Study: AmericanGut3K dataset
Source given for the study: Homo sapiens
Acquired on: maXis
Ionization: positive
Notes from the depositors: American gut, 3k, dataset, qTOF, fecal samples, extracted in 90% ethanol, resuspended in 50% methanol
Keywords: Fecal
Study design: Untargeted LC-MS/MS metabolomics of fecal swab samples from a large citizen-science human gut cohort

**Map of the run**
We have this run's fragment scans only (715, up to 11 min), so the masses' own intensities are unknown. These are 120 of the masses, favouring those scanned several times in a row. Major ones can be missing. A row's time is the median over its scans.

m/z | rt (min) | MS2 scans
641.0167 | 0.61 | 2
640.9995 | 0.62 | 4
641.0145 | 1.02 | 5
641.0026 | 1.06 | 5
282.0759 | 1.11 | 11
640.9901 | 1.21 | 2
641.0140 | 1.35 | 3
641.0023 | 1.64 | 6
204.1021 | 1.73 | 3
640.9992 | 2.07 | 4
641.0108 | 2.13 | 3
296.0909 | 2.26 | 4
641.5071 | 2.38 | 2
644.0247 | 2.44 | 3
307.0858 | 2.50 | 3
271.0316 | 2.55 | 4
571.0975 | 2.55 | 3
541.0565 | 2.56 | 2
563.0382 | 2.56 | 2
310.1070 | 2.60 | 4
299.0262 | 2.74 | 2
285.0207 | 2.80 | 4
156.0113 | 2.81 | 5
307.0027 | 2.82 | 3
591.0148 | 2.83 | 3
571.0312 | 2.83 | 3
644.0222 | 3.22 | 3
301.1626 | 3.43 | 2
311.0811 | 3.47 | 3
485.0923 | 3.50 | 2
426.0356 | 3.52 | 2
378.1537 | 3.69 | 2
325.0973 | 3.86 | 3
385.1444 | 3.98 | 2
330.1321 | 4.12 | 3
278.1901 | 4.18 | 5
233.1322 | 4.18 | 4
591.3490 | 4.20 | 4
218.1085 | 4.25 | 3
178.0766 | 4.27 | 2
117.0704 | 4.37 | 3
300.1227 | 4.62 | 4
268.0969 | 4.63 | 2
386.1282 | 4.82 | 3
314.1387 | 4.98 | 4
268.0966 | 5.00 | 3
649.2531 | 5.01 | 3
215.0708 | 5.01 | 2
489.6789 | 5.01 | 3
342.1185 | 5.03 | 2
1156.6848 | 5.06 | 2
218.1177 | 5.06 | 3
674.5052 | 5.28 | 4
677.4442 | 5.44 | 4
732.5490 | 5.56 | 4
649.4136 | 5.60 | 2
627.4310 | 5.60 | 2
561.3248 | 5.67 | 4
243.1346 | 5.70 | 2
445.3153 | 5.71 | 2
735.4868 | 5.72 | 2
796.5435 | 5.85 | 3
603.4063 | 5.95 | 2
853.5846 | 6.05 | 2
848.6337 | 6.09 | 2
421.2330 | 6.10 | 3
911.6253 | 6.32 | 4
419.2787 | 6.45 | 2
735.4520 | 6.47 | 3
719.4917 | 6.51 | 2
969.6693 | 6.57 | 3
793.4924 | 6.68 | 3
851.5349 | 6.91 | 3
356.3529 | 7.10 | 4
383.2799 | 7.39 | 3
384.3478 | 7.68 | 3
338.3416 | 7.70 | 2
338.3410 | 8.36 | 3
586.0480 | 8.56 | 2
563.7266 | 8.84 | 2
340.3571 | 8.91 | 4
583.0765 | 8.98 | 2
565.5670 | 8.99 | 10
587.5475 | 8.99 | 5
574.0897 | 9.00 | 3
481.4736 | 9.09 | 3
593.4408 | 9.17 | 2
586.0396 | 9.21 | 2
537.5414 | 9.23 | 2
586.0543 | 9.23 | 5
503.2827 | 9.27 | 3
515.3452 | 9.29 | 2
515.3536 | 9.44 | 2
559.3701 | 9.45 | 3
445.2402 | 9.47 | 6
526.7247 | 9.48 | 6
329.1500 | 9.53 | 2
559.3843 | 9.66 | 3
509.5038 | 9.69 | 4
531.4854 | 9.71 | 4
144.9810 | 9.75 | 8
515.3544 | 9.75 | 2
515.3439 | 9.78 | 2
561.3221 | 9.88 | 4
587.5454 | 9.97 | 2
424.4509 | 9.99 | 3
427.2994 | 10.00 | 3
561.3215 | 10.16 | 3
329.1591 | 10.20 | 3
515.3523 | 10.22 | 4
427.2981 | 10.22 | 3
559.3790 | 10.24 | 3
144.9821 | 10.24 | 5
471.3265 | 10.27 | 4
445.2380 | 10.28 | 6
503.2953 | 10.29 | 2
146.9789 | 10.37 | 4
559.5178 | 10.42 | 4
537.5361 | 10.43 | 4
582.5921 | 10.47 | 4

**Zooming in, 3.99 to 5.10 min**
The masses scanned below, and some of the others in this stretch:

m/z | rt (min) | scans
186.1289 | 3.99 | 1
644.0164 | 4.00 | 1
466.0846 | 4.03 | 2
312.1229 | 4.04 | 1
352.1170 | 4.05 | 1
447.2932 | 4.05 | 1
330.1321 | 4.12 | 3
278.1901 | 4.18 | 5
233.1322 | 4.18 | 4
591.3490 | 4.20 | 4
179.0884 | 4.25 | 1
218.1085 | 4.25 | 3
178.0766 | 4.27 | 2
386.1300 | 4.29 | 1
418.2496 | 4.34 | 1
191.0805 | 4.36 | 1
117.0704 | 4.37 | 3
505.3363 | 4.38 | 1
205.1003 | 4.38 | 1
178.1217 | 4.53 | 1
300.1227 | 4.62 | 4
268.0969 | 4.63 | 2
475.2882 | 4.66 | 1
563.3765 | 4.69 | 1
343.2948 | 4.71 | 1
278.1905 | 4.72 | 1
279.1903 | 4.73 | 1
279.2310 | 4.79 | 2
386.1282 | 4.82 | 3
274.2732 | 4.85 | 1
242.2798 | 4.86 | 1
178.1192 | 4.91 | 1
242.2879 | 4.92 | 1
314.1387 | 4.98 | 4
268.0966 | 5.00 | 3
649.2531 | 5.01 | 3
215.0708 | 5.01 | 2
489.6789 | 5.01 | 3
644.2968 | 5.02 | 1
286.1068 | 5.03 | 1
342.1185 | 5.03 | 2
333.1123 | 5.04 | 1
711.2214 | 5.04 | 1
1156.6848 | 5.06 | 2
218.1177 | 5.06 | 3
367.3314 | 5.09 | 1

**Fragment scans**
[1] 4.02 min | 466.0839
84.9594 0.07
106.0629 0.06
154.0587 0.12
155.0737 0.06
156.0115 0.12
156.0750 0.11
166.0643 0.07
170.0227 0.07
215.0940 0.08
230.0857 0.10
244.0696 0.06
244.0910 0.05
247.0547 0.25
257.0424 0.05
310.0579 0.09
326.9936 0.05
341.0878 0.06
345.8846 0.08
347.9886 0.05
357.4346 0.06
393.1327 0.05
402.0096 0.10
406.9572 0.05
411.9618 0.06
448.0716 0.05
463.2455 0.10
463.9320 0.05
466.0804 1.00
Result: Precursor loses H2O to 448.0716. Ranked ion formulas (unconfirmed): C20H15F3N3O7+ 0.17.

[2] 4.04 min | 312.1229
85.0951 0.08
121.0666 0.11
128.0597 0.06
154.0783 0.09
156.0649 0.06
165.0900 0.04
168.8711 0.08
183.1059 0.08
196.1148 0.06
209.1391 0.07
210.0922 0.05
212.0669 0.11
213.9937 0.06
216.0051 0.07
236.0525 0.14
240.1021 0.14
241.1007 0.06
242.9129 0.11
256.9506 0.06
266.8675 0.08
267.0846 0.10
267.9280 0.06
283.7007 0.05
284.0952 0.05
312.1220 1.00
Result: Tentative composition C18H18NO4+. This scan alone may not settle the call.

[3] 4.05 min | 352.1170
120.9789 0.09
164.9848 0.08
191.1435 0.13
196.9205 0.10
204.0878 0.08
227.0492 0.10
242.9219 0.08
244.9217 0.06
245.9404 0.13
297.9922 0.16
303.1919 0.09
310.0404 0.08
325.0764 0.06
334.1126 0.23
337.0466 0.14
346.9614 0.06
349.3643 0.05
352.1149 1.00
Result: Tentative composition C20H18NO5+. This scan alone may not settle the call.

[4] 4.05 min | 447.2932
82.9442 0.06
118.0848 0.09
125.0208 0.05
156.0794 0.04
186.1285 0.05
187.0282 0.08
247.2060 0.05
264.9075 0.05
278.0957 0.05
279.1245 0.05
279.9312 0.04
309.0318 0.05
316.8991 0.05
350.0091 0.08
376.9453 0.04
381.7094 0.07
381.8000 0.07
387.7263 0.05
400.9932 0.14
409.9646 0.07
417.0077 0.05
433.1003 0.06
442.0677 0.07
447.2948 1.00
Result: Tentative composition C21H44NaO8+. This ion alone may not settle the call.

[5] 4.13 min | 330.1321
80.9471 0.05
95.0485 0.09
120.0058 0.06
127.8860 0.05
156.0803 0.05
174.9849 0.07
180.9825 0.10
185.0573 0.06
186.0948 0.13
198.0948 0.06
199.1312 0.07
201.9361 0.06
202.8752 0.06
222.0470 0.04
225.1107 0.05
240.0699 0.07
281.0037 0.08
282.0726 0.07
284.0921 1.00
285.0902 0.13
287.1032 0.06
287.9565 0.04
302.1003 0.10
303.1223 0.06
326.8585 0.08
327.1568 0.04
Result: Tentative composition C18H20NO5+. This scan alone may not settle the call.
Peaks:
- 95.0485: C6H7O+
- 156.0803: C11H10N+
- 225.1107: C12H17O4+
- 284.0921: C16H14NO4+ (C2H6O lost)
- 302.1003: C16H16NO5+ (C2H4 lost)
- 303.1223: C17H19O5+ (HCN lost)

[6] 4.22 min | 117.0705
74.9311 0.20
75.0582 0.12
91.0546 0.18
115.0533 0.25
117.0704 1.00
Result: Composition C9H9+; not identified further.

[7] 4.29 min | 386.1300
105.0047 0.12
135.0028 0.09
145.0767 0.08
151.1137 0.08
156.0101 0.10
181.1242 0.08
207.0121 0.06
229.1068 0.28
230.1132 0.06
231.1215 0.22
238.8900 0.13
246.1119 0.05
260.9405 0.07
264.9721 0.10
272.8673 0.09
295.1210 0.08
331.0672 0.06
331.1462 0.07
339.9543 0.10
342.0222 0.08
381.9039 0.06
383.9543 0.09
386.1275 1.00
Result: Tentative composition C18H20N5O3S+. This scan alone may not settle the call.

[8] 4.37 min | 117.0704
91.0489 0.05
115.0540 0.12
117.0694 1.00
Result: Composition C9H9+; not identified further.

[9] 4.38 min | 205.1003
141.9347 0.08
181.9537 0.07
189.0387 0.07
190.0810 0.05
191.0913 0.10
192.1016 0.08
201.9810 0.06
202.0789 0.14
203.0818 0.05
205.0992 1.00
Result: Tentative composition C16H13+. This scan alone may not settle the call.

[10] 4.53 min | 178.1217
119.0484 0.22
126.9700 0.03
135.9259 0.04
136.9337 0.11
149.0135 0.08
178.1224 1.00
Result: Tentative composition C11H16NO+. This scan alone may not settle the call.

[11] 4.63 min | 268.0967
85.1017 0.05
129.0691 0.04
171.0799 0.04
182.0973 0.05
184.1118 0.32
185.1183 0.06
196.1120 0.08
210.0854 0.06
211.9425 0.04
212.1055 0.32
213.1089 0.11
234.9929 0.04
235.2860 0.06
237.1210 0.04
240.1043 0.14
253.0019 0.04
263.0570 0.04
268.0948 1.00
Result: Composition C16H14NO3+; not identified further. This scan alone may not settle the call.
Peaks:
- 129.0691: C10H9+
- 171.0799: C12H11O+ (C4H3NO2 lost)
- 184.1118: C13H14N+ (C3O3 lost)
- 196.1120: C14H14N+ (C2O3 lost)
- 212.1055: C14H14NO+ (C2O2 lost)
- 268.0948: C16H14NO3+ (precursor)

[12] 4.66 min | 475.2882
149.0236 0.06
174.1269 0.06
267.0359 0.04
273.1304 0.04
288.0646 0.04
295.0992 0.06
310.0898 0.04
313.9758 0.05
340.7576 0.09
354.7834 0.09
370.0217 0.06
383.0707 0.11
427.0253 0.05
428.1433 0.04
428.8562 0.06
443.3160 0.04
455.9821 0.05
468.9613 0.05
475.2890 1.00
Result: Tentative composition C28H43O4S+. This scan alone may not settle the call.

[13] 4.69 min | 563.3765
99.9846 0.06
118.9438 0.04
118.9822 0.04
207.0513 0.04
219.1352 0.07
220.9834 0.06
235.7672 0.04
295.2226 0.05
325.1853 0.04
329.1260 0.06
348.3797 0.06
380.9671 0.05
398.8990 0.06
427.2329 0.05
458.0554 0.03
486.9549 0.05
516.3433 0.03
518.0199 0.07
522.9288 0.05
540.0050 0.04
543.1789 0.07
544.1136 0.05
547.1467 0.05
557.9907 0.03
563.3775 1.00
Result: Composition C27H56NaO10+; not identified further. This ion alone may not settle the call.

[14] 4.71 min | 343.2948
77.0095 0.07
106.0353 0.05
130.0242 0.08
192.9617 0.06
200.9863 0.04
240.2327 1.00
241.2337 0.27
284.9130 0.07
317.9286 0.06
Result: Composition C19H39N2O3+; not identified further. Likely class: Carboxylic acids and derivatives. This scan alone may not settle the call.
Peaks:
- 240.2327: C15H30NO+

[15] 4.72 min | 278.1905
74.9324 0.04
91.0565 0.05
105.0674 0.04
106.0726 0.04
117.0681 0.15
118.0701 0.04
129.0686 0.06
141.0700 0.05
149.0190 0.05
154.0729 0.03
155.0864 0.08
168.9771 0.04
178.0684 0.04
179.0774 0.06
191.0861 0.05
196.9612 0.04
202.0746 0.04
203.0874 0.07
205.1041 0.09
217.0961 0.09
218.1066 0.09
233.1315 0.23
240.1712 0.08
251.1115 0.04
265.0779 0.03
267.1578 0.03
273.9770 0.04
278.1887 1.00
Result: Composition C20H24N+; not identified further.

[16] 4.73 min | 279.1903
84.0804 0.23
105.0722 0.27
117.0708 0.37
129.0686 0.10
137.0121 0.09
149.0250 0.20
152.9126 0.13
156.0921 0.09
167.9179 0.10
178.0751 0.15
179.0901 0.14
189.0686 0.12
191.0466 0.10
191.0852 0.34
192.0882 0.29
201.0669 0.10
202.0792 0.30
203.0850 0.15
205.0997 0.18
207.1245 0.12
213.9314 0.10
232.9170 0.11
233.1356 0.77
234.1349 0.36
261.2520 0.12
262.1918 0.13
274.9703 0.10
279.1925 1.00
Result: Low-mass fragments fit 84.0804 C5H10N+. Commonly read as 84.0804 (lysine or pipecolate immonium), though other structures fit.

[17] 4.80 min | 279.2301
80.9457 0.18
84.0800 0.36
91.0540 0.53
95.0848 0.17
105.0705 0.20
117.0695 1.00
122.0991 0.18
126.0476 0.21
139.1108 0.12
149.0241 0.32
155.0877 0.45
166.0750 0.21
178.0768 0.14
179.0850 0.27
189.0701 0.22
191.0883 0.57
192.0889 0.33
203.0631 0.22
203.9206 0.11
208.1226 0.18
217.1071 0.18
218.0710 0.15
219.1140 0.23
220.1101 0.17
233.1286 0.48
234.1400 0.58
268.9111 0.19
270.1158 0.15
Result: Low-mass fragments fit 95.0848 C7H11+, 91.0540 C7H7+. Commonly read as 91.0540 (benzyl or tropylium), though other structures fit.

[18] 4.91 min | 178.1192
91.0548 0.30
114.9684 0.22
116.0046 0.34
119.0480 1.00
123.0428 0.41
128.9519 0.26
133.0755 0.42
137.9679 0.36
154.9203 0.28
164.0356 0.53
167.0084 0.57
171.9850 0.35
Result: Low-mass fragments fit 133.0755 C8H9N2+.

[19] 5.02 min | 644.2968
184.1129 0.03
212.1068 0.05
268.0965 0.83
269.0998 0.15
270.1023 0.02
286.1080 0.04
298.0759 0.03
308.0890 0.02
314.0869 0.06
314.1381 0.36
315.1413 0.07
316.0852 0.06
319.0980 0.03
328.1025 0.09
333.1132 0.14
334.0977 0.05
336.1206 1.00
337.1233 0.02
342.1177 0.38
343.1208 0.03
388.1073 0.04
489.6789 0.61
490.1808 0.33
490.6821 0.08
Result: [2M+NH4]+ of C18H19NO4, probably Coumarin 314, CCOC(=O)c1cc2cc3c4c(c2oc1=O)CCCN4CCC3. Likely class: Coumarins and derivatives. This ion alone may not settle the call.
Peaks:
- 212.1068: C14H14NO+
- 268.0965: C16H14NO3+ (piece *C(=O)c1cc2cc3c4c(c2oc1=O)CCCN4CCC3)
- 314.0869: C13H16NO8+
- 314.1381: C18H20NO4+
- 328.1025: C14H18NO8+
- 333.1132: C21H17O4+
- 334.0977: C22H12N3O+
- 336.1206: C20H18NO4+
- 342.1177: C15H20NO8+

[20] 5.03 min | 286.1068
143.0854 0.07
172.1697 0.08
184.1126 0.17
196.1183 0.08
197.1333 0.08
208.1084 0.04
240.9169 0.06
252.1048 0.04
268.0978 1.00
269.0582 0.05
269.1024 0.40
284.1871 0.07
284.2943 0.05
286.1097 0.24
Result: [M+H]+ of C16H15NO4, probably Coumarin 343, O=C(O)c1cc2cc3c4c(c2oc1=O)CCCN4CCC3. Likely class: Coumarins and derivatives.
Peaks:
- 143.0854: C11H11+
- 184.1126: C13H14N+
- 268.0978: C16H14NO3+ (H2O lost)
- 286.1097: C16H16NO4+ (precursor)
Ranked candidates for C16H15NO4 [M+H]+:
- Coumarin 343, O=C(O)c1cc2cc3c4c(c2oc1=O)CCCN4CCC3 (0.79)
- something else (0.21)

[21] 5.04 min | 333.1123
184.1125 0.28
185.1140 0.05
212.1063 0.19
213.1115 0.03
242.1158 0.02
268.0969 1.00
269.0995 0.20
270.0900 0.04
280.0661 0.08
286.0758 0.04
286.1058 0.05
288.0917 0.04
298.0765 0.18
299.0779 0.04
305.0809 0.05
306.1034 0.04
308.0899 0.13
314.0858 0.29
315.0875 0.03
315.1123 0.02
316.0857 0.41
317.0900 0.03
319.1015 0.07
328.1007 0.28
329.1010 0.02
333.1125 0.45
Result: Reads as metal adduct ion.

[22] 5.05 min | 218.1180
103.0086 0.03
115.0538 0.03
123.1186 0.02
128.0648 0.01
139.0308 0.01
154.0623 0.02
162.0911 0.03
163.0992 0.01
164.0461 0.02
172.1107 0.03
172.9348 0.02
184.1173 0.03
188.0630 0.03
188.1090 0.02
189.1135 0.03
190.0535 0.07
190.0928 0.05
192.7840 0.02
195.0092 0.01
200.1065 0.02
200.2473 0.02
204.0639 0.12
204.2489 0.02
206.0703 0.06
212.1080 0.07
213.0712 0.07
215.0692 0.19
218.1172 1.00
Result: Likely formula C13H15NO2 ([M+H]+, ion C13H16NO2+).

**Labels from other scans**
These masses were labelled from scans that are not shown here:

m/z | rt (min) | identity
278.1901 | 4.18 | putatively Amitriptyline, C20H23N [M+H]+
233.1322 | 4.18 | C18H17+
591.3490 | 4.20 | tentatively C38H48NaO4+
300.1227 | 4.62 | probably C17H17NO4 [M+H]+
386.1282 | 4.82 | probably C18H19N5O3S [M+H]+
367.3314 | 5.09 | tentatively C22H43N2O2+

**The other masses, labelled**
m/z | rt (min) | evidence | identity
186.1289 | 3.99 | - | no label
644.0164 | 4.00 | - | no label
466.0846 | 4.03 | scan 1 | no label
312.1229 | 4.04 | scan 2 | tentatively C18H18NO4+
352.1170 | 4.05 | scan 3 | tentatively C20H18NO5+
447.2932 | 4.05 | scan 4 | tentatively C21H44NaO8+
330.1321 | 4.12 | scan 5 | tentatively C18H20NO5+
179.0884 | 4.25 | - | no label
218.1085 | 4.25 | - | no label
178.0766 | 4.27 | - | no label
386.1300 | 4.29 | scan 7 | tentatively C18H20N5O3S+
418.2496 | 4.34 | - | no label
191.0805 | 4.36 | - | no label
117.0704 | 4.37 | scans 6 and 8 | probably C9H9+
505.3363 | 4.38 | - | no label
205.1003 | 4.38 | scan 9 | tentatively C16H13+
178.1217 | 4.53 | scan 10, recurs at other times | tentatively C11H16NO+ (perhaps background, or a peak's tail)
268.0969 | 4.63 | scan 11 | probably C16H14NO3+
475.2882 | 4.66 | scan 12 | tentatively C28H43O4S+
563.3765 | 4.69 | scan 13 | probably C27H56NaO10+
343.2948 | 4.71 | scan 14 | probably C19H39N2O3+
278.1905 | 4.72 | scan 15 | probably C20H24N+
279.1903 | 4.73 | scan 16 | no label
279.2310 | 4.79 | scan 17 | no label
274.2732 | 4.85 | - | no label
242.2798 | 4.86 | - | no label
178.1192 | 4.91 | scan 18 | no label
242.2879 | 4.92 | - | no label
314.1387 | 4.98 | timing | probably [M+H]+ of the molecule that gives 644.2968 (likely Coumarin 314), usually a lab contaminant
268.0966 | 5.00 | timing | probably [M+H-H2O]+ of the molecule that gives 286.1068 (likely Coumarin 343), usually a lab contaminant
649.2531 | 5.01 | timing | probably [2M+Na]+ of the molecule that gives 644.2968 (likely Coumarin 314), usually a lab contaminant
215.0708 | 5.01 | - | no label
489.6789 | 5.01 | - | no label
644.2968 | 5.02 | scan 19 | likely Coumarin 314, C18H19NO4 [2M+NH4]+, usually a lab contaminant
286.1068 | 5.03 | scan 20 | likely Coumarin 343, C16H15NO4 [M+H]+, usually a lab contaminant
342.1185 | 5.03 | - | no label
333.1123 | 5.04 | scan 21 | probably a metal adduct ion
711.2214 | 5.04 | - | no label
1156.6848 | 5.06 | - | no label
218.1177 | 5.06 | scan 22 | probably C13H15NO2 [M+H]+

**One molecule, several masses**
- At 5.02 min, 3 masses probably come from one molecule, likely Coumarin 314 (C18H19NO4), usually a lab contaminant: 644.2968 [2M+NH4]+, 314.1387 [M+H]+ and 649.2531 [2M+Na]+.
- At 5.03 min, 2 masses probably come from one molecule, likely Coumarin 343 (C16H15NO4), usually a lab contaminant: 286.1068 [M+H]+ and 268.0966 [M+H-H2O]+.